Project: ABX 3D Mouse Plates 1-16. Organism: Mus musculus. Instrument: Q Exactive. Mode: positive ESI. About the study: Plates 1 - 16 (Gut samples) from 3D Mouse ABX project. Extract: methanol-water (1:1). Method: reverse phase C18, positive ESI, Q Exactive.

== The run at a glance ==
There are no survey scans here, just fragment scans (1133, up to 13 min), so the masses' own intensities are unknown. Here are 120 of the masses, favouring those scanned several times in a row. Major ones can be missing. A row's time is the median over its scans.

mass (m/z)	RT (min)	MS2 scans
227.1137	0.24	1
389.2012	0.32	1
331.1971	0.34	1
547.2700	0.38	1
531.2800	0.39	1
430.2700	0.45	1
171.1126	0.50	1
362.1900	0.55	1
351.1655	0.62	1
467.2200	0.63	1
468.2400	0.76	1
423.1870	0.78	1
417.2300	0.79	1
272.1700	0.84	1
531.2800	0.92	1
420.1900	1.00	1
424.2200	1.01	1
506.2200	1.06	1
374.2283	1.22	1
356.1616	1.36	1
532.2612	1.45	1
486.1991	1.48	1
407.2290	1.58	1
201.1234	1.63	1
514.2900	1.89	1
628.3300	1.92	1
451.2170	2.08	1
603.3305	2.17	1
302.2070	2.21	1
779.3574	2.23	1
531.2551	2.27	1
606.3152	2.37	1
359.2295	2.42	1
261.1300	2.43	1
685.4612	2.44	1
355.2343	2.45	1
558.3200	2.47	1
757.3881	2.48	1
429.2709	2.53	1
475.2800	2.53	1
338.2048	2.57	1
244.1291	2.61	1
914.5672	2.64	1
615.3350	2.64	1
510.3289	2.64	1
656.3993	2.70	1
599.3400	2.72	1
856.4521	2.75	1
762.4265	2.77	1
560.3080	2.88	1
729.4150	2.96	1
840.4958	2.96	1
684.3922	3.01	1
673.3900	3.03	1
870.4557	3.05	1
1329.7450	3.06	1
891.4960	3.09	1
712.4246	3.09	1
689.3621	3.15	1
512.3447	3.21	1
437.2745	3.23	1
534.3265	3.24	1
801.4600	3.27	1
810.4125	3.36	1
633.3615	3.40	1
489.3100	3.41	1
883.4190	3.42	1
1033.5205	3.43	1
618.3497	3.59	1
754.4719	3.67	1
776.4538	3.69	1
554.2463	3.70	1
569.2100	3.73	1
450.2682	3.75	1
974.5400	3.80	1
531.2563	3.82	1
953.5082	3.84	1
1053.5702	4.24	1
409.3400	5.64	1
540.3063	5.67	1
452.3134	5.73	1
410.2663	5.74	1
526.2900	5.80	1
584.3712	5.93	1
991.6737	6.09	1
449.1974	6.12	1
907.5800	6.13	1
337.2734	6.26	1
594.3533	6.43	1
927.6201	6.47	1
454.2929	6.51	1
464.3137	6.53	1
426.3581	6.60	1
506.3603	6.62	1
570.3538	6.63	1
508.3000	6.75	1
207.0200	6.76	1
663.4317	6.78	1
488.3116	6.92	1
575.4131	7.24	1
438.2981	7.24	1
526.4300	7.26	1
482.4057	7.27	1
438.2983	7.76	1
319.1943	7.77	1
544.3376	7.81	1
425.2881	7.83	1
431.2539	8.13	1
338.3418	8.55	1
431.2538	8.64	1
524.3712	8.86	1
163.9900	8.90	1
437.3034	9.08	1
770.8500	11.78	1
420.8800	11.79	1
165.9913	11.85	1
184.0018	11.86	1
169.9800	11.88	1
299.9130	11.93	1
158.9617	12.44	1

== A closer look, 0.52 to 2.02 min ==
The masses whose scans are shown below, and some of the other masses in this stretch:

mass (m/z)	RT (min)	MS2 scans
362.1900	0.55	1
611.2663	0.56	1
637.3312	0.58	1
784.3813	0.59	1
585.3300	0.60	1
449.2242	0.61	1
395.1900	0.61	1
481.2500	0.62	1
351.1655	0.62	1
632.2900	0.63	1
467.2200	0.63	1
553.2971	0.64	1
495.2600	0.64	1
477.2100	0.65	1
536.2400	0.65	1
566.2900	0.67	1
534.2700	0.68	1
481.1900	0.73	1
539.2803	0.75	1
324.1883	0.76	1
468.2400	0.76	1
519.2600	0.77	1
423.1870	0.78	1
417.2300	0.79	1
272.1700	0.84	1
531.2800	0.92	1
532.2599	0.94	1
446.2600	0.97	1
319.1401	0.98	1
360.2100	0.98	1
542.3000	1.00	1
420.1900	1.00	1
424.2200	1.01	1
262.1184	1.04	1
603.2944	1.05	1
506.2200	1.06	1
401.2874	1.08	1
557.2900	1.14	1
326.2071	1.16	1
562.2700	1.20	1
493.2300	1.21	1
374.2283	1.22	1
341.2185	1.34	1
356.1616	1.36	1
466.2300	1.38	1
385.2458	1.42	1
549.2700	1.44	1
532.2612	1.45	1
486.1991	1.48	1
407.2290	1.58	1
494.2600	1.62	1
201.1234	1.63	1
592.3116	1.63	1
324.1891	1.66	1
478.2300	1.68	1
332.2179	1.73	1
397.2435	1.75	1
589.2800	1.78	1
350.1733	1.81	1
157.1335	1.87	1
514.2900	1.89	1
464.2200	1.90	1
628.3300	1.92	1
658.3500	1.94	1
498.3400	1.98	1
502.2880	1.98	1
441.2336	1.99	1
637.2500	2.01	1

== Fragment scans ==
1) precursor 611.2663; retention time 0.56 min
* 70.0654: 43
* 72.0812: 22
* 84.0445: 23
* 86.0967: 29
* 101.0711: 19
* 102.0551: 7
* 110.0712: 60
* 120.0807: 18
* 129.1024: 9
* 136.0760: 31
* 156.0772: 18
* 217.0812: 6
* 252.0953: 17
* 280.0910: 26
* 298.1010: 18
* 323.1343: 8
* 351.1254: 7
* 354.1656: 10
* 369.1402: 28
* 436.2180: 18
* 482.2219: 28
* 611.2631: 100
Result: Ion C24H40N6NaO11+, likely [M+Na]+ of C24H40N6O11; structure open. Confidence 0.95.
Peak assignments: 70.0654: C4H8N+; 72.0812: C4H10N+; 84.0445: C4H6NO+; 86.0967: C5H12N+; 101.0711: C4H9N2O+; 102.0551: C4H8NO2+; 110.0712: C5H8N3+; 120.0807: C8H10N+; 136.0760: C8H10NO+; 156.0772: C6H10N3O2+; 252.0953: C9H15N3NaO4+; 280.0910: C10H15N3NaO5+; 298.1010: C10H17N3NaO6+; 354.1656: C16H24N3O6+; 482.2219: C19H33N5NaO8+ (loss of C5H7NO3); 611.2631: C24H40N6NaO11+ (precursor)

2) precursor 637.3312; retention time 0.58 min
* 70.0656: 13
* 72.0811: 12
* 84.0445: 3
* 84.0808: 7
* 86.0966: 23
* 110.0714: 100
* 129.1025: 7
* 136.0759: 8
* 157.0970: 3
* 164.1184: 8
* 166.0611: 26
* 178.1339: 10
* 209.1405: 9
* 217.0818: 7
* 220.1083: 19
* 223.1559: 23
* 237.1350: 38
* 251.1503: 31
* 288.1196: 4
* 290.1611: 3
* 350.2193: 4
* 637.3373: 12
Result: Small ions: 164.1184 C9H14N3+, 136.0759 C8H10NO+, 110.0714 C5H8N3+, 86.0966 C5H12N+, 84.0808 C5H10N+, 72.0811 C4H10N+, 70.0656 C4H8N+.

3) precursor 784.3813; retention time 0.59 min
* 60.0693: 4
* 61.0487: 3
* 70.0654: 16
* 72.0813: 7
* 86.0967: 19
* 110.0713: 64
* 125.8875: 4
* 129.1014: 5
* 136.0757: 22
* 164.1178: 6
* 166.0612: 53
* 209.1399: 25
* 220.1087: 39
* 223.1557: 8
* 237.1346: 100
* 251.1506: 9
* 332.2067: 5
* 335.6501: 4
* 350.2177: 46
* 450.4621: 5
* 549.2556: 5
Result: Best ion formula, uncertain: C33H54N9O13+. Confidence 0.58.
Peak assignments: 70.0654: C4H8N+; 72.0813: C4H10N+; 86.0967: C5H12N+; 110.0713: C5H8N3+; 136.0757: C8H10NO+; 164.1178: C9H14N3+; 166.0612: C7H8N3O2+; 209.1399: C10H17N4O+; 220.1087: C11H14N3O2+; 223.1557: C11H19N4O+; 251.1506: C12H19N4O2+; 332.2067: C16H30NO6+

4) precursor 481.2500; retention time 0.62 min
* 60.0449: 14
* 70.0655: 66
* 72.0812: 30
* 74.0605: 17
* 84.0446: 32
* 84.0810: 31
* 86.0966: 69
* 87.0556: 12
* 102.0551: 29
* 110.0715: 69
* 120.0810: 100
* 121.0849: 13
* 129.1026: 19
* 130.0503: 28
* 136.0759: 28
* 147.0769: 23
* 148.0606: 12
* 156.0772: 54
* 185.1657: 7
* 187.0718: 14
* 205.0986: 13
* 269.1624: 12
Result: Best ion formula, uncertain: C19H37N4O10+. Another ion of the same compound would help confirm this. Confidence 0.82.
Peak assignments: 60.0449: C2H6NO+; 70.0655: C4H8N+; 72.0812: C4H10N+; 74.0605: C3H8NO+; 84.0446: C4H6NO+; 84.0810: C5H10N+; 86.0966: C5H12N+; 87.0556: C3H7N2O+; 102.0551: C4H8NO2+; 110.0715: C5H8N3+; 120.0810: C8H10N+; 130.0503: C5H8NO3+; 136.0759: C8H10NO+; 147.0769: C5H11N2O3+; 148.0606: C5H10NO4+; 156.0772: C6H10N3O2+; 185.1657: C10H21N2O+; 187.0718: C7H11N2O4+; 269.1624: C14H23NO4+•

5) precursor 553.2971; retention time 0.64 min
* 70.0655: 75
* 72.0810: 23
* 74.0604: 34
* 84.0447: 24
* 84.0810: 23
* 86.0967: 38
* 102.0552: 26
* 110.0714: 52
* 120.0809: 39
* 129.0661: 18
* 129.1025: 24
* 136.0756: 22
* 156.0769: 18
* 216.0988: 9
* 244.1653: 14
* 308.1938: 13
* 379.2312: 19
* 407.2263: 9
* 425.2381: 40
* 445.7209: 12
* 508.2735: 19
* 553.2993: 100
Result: Ion C23H42N6NaO8+, likely [M+Na]+ of C23H42N6O8; structure open. This scan alone may not settle the call. Confidence 0.86.
Peak assignments: 70.0655: C4H8N+; 72.0810: C4H10N+; 74.0604: C3H8NO+; 84.0447: C4H6NO+; 84.0810: C5H10N+; 86.0967: C5H12N+; 102.0552: C4H8NO2+; 110.0714: C5H8N3+; 120.0809: C8H10N+; 129.0661: C5H9N2O2+; 136.0756: C8H10NO+; 156.0769: C6H10N3O2+; 244.1653: C11H22N3O3+; 425.2381: C18H34N4NaO6+ (loss of C5H8N2O2); 508.2735: C22H39N5NaO7+ (loss of CH3NO); 553.2993: C23H42N6NaO8+ (precursor)

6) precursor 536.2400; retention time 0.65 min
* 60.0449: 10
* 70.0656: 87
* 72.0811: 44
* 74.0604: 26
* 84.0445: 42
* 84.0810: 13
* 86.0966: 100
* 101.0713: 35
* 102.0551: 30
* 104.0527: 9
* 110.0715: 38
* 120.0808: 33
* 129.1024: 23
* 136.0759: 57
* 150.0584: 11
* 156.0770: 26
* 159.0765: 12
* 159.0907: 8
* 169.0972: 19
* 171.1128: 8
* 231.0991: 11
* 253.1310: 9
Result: Small ions: 171.1128 C8H15N2O2+, 169.0972 C8H13N2O2+, 159.0765 C6H11N2O3+, 156.0770 C6H10N3O2+, 136.0759 C8H10NO+, 120.0808 C8H10N+, 110.0715 C5H8N3+, 102.0551 C4H8NO2+, 101.0713 C4H9N2O+, 86.0966 C5H12N+, 84.0810 C5H10N+, 84.0445 C4H6NO+, 74.0604 C3H8NO+, 72.0811 C4H10N+, 70.0656 C4H8N+, 60.0449 C2H6NO+. Candidate ion formulas, none certain: C29H34N3O7+, score 0.08.

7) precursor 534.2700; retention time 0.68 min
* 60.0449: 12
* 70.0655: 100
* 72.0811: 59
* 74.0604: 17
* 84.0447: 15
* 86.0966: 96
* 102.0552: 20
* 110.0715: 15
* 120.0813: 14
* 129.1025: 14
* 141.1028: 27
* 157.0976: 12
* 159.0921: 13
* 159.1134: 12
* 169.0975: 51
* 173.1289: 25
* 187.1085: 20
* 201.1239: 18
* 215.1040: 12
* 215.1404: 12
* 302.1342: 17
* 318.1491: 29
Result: Small ions: 173.1289 C8H17N2O2+, 169.0975 C8H13N2O2+, 159.1134 C7H15N2O2+, 159.0921 C10H11N2+, 157.0976 C7H13N2O2+, 141.1028 C7H13N2O+, 120.0813 C8H10N+, 110.0715 C5H8N3+, 102.0552 C4H8NO2+, 86.0966 C5H12N+, 84.0447 C4H6NO+, 74.0604 C3H8NO+, 72.0811 C4H10N+, 70.0655 C4H8N+, 60.0449 C2H6NO+.

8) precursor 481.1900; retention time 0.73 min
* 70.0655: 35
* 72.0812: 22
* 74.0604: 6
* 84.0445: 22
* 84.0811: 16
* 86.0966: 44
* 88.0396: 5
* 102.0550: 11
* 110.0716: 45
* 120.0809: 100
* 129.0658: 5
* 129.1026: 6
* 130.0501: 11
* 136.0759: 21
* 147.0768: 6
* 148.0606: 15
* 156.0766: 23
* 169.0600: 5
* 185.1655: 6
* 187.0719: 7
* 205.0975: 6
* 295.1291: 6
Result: Best ion formula, uncertain: C19H30N4NaO9+. Another ion of the same compound would help confirm this. Confidence 0.57.
Peak assignments: 70.0655: C4H8N+; 72.0812: C4H10N+; 74.0604: C3H8NO+; 84.0445: C4H6NO+; 84.0811: C5H10N+; 86.0966: C5H12N+; 88.0396: C3H6NO2+; 102.0550: C4H8NO2+; 110.0716: C5H8N3+; 120.0809: C8H10N+; 129.0658: C5H9N2O2+; 130.0501: C5H8NO3+; 136.0759: C8H10NO+; 147.0768: C5H11N2O3+; 148.0606: C5H10NO4+; 156.0766: C6H10N3O2+; 185.1655: C10H21N2O+; 187.0719: C7H11N2O4+; 205.0975: C11H13N2O2+; 295.1291: C14H19N2O5+ (loss of C5H11N2NaO4)

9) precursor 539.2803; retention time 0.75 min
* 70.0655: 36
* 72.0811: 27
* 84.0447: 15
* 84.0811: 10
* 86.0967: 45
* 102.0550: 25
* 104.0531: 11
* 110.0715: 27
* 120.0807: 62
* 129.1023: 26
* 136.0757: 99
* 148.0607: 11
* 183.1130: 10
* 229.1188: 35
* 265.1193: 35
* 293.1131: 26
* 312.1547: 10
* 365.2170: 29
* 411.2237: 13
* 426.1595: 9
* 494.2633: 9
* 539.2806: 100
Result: Best ion formula, uncertain: C22H40N6NaO8+. Another ion of the same compound would help confirm this. Confidence 0.68.
Peak assignments: 70.0655: C4H8N+; 72.0811: C4H10N+; 84.0447: C4H6NO+; 84.0811: C5H10N+; 86.0967: C5H12N+; 102.0550: C4H8NO2+; 110.0715: C5H8N3+; 120.0807: C8H10N+; 136.0757: C8H10NO+; 148.0607: C5H10NO4+; 183.1130: C9H15N2O2+; 229.1188: C10H17N2O4+; 411.2237: C19H31N4O6+ (loss of C3H9N2NaO2); 426.1595: C15H25N5NaO8+ (loss of C7H15N); 539.2806: C22H40N6NaO8+ (precursor)

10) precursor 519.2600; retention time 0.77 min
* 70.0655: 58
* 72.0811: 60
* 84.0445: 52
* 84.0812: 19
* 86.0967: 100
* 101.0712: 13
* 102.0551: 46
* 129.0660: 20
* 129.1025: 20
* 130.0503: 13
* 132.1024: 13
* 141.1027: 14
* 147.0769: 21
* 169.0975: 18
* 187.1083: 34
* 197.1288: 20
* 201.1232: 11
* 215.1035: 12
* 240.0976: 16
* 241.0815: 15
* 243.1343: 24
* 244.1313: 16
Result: Small ions: 169.0975 C8H13N2O2+, 147.0769 C5H11N2O3+, 141.1027 C7H13N2O+, 132.1024 C6H14NO2+, 130.0503 C5H8NO3+, 129.0660 C5H9N2O2+, 102.0551 C4H8NO2+, 101.0712 C4H9N2O+, 86.0967 C5H12N+, 84.0812 C5H10N+, 84.0445 C4H6NO+, 72.0811 C4H10N+, 70.0655 C4H8N+. Candidate ion formulas, none certain: C29H35N4O5+, score 0.13.

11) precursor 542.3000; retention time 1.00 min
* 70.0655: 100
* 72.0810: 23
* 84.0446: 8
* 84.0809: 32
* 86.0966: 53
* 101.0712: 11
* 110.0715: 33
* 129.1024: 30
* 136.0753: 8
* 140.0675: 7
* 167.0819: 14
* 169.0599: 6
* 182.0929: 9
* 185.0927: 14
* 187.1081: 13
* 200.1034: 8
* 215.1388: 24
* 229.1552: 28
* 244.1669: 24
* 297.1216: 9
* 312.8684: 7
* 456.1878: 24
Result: Small ions: 167.0819 C8H11N2O2+, 110.0715 C5H8N3+, 101.0712 C4H9N2O+, 86.0966 C5H12N+, 84.0809 C5H10N+, 84.0446 C4H6NO+, 72.0810 C4H10N+, 70.0655 C4H8N+.

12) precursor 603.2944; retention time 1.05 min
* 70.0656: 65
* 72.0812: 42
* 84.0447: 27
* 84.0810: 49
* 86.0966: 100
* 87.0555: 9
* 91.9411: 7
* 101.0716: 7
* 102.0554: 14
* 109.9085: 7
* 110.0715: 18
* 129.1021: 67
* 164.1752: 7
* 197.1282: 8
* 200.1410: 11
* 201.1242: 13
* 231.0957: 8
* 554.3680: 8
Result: Small ions: 110.0715 C5H8N3+, 102.0554 C4H8NO2+, 101.0716 C4H9N2O+, 87.0555 C3H7N2O+, 86.0966 C5H12N+, 84.0810 C5H10N+, 84.0447 C4H6NO+, 72.0812 C4H10N+, 70.0656 C4H8N+.

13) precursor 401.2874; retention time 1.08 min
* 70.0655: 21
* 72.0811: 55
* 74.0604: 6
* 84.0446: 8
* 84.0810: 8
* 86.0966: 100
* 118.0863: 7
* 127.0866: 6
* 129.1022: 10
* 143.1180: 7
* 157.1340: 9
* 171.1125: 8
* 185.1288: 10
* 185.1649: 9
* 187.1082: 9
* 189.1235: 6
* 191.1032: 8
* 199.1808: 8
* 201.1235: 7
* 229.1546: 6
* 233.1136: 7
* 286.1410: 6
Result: Ion C18H37N6O4+, likely [M+H]+ of C18H36N6O4; structure open. Confidence 0.92.
Peak assignments: 70.0655: C4H8N+; 72.0811: C4H10N+; 74.0604: C3H8NO+; 84.0446: C4H6NO+; 84.0810: C5H10N+; 86.0966: C5H12N+; 118.0863: C5H12NO2+; 127.0866: C6H11N2O+; 143.1180: C7H15N2O+; 157.1340: C8H17N2O+; 171.1125: C8H15N2O2+; 185.1288: C9H17N2O2+; 185.1649: C10H21N2O+; 187.1082: C8H15N2O3+; 189.1235: C8H17N2O3+; 199.1808: C11H23N2O+; 201.1235: C9H17N2O3+; 229.1546: C11H21N2O3+ (loss of C7H16N4O)

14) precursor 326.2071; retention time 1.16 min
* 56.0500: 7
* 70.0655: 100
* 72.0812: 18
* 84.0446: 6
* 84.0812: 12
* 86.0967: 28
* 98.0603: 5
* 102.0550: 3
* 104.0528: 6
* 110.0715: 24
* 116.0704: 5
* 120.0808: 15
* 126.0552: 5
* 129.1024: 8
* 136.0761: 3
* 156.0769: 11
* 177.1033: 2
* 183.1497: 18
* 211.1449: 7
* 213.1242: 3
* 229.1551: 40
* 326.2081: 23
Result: Ion C16H28N3O4+, likely [M+H]+ of C16H27N3O4; structure open. Confidence 0.93.
Possible structures for C16H27N3O4 [M+H]+ (probability): Pro-Ile-Pro, CCC(C)C(NC(=O)C1CCCN1)C(=O)N1CCCC1C(=O)O (0.15); Ile-Pro-Pro, CCC(C)C(N)C(=O)N1CCCC1C(=O)N1CCCC1C(=O)O (0.08); Pro-Leu-Pro, CC(C)CC(NC(=O)C1CCCN1)C(=O)N1CCCC1C(=O)O (0.07); other (0.70)
Peak assignments: 56.0500: C3H6N+; 70.0655: C4H8N+; 72.0812: C4H10N+; 84.0446: C4H6NO+; 84.0812: C5H10N+; 86.0967: C5H12N+; 98.0603: C5H8NO+; 110.0715: C5H8N3+; 116.0704: C5H10NO2+; 120.0808: C8H10N+; 126.0552: C6H8NO2+; 156.0769: C6H10N3O2+ (loss of C10H18O2); 183.1497: C10H19N2O+ (loss of C6H9NO3); 211.1449: C11H19N2O2+ (loss of C5H9NO2); 229.1551: C11H21N2O3+ (loss of C5H7NO); 326.2081: C16H28N3O4+ (precursor)

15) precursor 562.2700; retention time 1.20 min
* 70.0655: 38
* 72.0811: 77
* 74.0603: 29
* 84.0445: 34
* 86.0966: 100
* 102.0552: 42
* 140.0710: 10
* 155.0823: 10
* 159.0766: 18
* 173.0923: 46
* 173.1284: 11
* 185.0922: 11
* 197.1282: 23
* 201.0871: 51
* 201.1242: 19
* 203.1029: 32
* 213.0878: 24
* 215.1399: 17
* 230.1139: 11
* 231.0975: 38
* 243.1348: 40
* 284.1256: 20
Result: Ion C23H40N5O11+, likely [M+H]+ of C23H39N5O11; structure open. Confidence 0.95.
Peak assignments: 70.0655: C4H8N+; 72.0811: C4H10N+; 74.0603: C3H8NO+; 84.0445: C4H6NO+; 86.0966: C5H12N+; 102.0552: C4H8NO2+; 140.0710: C7H10NO2+; 155.0823: C7H11N2O2+; 159.0766: C6H11N2O3+; 173.0923: C7H13N2O3+; 173.1284: C8H17N2O2+; 185.0922: C8H13N2O3+; 197.1282: C10H17N2O2+; 201.0871: C8H13N2O4+; 201.1242: C9H17N2O3+; 203.1029: C8H15N2O4+; 213.0878: C9H13N2O4+; 215.1399: C10H19N2O3+; 230.1139: C9H16N3O4+; 231.0975: C9H15N2O5+; 243.1348: C11H19N2O4+

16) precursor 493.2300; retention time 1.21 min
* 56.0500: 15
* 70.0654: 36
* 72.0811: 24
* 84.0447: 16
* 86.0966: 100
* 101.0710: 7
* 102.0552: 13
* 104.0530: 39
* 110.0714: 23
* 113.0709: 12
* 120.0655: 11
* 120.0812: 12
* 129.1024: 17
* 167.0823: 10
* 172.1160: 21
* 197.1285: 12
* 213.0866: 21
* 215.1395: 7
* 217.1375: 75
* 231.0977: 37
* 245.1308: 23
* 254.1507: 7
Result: Ion C23H33N4O8+, likely [M+H]+ of C23H32N4O8; structure open. This scan alone may not settle the call. Confidence 0.80.
Possible structures for C23H32N4O8 [M+H]+ (probability): CC(C)C(N)C(=O)NC(Cc1ccc(O)cc1)C(=O)NC(CC(=O)O)C(=O)N1CCCC1C(=O)O (in silico) (0.16); other (0.84)
Peak assignments: 56.0500: C3H6N+; 70.0654: C4H8N+; 72.0811: C4H10N+; 84.0447: C4H6NO+; 86.0966: C5H12N+; 101.0710: C4H9N2O+; 102.0552: C4H8NO2+; 110.0714: C5H8N3+; 113.0709: C5H9N2O+; 120.0655: C4H10NO3+; 120.0812: C8H10N+; 167.0823: C8H11N2O2+; 197.1285: C10H17N2O2+; 213.0866: C9H13N2O4+; 215.1395: C10H19N2O3+; 231.0977: C9H15N2O5+; 254.1507: C12H20N3O3+

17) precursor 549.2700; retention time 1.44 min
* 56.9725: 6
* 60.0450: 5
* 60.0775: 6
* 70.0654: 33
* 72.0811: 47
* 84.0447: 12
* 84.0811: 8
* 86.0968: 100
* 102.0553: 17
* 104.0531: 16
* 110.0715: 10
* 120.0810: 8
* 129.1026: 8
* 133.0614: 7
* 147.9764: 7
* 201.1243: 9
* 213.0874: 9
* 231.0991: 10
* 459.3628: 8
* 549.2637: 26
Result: Small ions: 120.0810 C8H10N+, 110.0715 C5H8N3+, 102.0553 C4H8NO2+, 86.0968 C5H12N+, 84.0811 C5H10N+, 84.0447 C4H6NO+, 72.0811 C4H10N+, 70.0654 C4H8N+, 60.0450 C2H6NO+.

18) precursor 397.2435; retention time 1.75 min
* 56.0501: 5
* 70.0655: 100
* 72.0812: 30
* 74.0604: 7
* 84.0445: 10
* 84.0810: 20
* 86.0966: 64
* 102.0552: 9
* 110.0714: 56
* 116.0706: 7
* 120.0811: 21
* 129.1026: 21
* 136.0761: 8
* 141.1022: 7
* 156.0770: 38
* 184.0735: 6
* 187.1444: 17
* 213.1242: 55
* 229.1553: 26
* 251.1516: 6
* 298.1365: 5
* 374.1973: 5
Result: Ion C19H33N4O5+, likely [M+H]+ of C19H32N4O5; structure open. Confidence 0.73. Class: Polypeptides.
Peak assignments: 56.0501: C3H6N+; 70.0655: C4H8N+; 72.0812: C4H10N+; 74.0604: C3H8NO+; 84.0445: C4H6NO+; 84.0810: C5H10N+; 86.0966: C5H12N+; 102.0552: C4H8NO2+; 110.0714: C5H8N3+; 116.0706: C5H10NO2+; 120.0811: C8H10N+; 136.0761: C8H10NO+; 141.1022: C7H13N2O+; 156.0770: C6H10N3O2+; 187.1444: C9H19N2O2+; 213.1242: C10H17N2O3+ (loss of C9H16N2O2); 229.1553: C11H21N2O3+ (loss of C8H12N2O2)

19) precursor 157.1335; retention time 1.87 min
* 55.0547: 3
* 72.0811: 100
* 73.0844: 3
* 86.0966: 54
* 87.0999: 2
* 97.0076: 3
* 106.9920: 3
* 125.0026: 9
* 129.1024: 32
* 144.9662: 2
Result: Ion formula C8H17N2O+; adduct and structure open. Confidence 0.99.
Peak assignments: 72.0811: C4H10N+ (loss of C4H7NO); 86.0966: C5H12N+ (loss of C3H5NO)

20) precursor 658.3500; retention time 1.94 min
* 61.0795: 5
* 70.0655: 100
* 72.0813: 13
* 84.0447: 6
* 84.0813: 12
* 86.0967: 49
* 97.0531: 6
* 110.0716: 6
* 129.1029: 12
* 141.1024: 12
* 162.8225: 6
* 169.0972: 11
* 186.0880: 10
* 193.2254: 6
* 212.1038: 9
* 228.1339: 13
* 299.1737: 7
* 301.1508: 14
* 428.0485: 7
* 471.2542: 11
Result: Small ions: 169.0972 C8H13N2O2+, 141.1024 C7H13N2O+, 110.0716 C5H8N3+, 86.0967 C5H12N+, 84.0813 C5H10N+, 84.0447 C4H6NO+, 72.0813 C4H10N+, 70.0655 C4H8N+.

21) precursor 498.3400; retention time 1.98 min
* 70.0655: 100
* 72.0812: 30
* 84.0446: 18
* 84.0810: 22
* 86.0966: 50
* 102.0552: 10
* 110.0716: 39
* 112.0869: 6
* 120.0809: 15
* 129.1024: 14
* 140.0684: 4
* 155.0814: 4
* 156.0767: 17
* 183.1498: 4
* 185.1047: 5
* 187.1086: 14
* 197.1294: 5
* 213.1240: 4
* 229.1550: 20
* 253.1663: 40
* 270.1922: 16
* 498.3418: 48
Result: Ion C23H44N7O5+, likely [M+H]+ of C23H43N7O5; structure open. Confidence 0.87.
Possible structures for C23H43N7O5 [M+H]+ (probability): CCC(C)C(NC(=O)C(N)CCCNC(=N)N)C(=O)NC(C(=O)N1CCCC1C(=O)O)C(C)CC (in silico) (0.04); CCC(C)C(NC(=O)C(N)CCCNC(=N)N)C(=O)NC(CC(C)C)C(=O)N1CCCC1C(=O)O (in silico) (0.03); CCC(C)C(NC(=O)C(CC(C)C)NC(=O)C(N)CCCNC(=N)N)C(=O)N1CCCC1C(=O)O (in silico) (0.03); other (0.90)
Peak assignments: 70.0655: C4H8N+; 72.0812: C4H10N+; 84.0446: C4H6NO+; 84.0810: C5H10N+; 86.0966: C5H12N+; 102.0552: C4H8NO2+; 110.0716: C5H8N3+; 112.0869: C5H10N3+; 120.0809: C8H10N+; 155.0814: C7H11N2O2+; 156.0767: C6H10N3O2+; 183.1498: C10H19N2O+; 187.1086: C8H15N2O3+; 197.1294: C10H17N2O2+; 213.1240: C10H17N2O3+; 229.1550: C11H21N2O3+; 253.1663: C12H21N4O2+; 270.1922: C12H24N5O2+; 498.3418: C23H44N7O5+ (precursor)

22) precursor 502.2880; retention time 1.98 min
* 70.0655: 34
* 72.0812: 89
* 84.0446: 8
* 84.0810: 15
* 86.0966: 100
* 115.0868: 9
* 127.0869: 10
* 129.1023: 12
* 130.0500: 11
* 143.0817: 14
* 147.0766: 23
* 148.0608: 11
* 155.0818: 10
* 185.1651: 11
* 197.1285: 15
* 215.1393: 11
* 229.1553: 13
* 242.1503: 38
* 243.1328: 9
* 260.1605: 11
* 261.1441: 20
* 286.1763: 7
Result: Best ion formula, uncertain: C22H40N5O8+. Confidence 0.66.
Peak assignments: 70.0655: C4H8N+; 72.0812: C4H10N+; 84.0446: C4H6NO+; 84.0810: C5H10N+; 86.0966: C5H12N+; 115.0868: C5H11N2O+; 127.0869: C6H11N2O+; 130.0500: C5H8NO3+; 143.0817: C6H11N2O2+; 147.0766: C5H11N2O3+; 148.0608: C5H10NO4+; 155.0818: C7H11N2O2+; 185.1651: C10H21N2O+; 197.1285: C10H17N2O2+; 215.1393: C10H19N2O3+; 229.1553: C11H21N2O3+; 242.1503: C11H20N3O3+; 260.1605: C11H22N3O4+; 261.1441: C11H21N2O5+; 286.1763: C13H24N3O4+

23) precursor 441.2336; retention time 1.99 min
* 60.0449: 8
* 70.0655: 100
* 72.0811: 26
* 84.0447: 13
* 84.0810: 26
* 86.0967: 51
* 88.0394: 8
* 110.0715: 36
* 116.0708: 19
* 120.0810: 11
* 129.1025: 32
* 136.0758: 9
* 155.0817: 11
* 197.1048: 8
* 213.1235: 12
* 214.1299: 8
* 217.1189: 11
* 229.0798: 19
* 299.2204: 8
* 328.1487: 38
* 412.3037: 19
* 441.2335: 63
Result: Best ion formula, uncertain: C18H34N4NaO7+. Confidence 0.51.
Peak assignments: 60.0449: C2H6NO+; 70.0655: C4H8N+; 72.0811: C4H10N+; 84.0447: C4H6NO+; 84.0810: C5H10N+; 86.0967: C5H12N+; 88.0394: C3H6NO2+; 110.0715: C5H8N3+; 116.0708: C5H10NO2+; 120.0810: C8H10N+; 136.0758: C8H10NO+; 155.0817: C7H11N2O2+; 213.1235: C10H17N2O3+; 217.1189: C9H17N2O4+; 229.0798: C7H14N2NaO5+; 328.1487: C12H23N3NaO6+ (loss of C6H11NO); 441.2335: C18H34N4NaO7+ (precursor)

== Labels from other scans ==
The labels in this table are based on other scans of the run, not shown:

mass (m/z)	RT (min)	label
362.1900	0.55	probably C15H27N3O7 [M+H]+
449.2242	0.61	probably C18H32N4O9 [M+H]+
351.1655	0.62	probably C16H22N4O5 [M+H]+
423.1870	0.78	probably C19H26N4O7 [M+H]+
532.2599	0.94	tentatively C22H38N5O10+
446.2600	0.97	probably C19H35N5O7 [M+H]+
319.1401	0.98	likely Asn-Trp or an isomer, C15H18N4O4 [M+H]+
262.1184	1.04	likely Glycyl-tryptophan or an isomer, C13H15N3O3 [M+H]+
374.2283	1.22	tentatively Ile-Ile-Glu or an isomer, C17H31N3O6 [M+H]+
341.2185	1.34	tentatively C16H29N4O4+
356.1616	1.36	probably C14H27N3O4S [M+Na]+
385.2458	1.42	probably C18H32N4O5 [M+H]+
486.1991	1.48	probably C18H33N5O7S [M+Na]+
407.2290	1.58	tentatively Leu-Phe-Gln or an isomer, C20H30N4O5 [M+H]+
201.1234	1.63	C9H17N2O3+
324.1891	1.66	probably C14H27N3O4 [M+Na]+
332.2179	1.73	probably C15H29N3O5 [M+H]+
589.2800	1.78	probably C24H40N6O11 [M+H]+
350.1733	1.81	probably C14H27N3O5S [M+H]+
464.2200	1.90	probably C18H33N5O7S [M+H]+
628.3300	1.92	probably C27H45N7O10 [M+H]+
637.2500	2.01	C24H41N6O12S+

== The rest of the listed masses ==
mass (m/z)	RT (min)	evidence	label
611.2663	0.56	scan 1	probably C24H40N6O11 [M+Na]+
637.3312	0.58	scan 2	unlabelled
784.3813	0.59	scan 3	tentatively C33H54N9O13+
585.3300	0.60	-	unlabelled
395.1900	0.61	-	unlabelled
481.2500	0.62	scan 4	tentatively C19H37N4O10+
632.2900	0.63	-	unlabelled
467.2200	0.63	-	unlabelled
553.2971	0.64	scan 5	probably C23H42N6O8 [M+Na]+
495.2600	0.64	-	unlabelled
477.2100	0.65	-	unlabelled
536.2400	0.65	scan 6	unlabelled
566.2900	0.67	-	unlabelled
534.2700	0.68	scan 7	unlabelled
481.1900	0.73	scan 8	tentatively C19H30N4NaO9+
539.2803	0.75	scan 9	tentatively C22H40N6NaO8+
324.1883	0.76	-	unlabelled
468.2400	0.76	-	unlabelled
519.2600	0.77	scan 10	unlabelled
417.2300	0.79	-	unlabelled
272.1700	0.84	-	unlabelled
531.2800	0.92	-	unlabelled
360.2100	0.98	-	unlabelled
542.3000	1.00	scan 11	unlabelled
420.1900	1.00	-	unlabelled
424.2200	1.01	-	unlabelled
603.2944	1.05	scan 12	unlabelled
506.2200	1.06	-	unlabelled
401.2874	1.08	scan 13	probably C18H36N6O4 [M+H]+
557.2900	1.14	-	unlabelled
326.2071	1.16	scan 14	probably C16H27N3O4 [M+H]+
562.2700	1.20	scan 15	probably C23H39N5O11 [M+H]+
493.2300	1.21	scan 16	probably C23H32N4O8 [M+H]+
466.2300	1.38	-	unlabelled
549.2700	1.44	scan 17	unlabelled
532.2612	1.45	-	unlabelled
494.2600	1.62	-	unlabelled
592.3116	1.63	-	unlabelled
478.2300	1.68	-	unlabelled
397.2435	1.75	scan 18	probably C19H32N4O5 [M+H]+
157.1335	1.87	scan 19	C8H17N2O+
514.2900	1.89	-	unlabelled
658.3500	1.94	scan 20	unlabelled
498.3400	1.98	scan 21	probably C23H43N7O5 [M+H]+
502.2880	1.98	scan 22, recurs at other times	tentatively C22H40N5O8+ (perhaps background, or a peak's tail)
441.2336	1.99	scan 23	tentatively C18H34N4NaO7+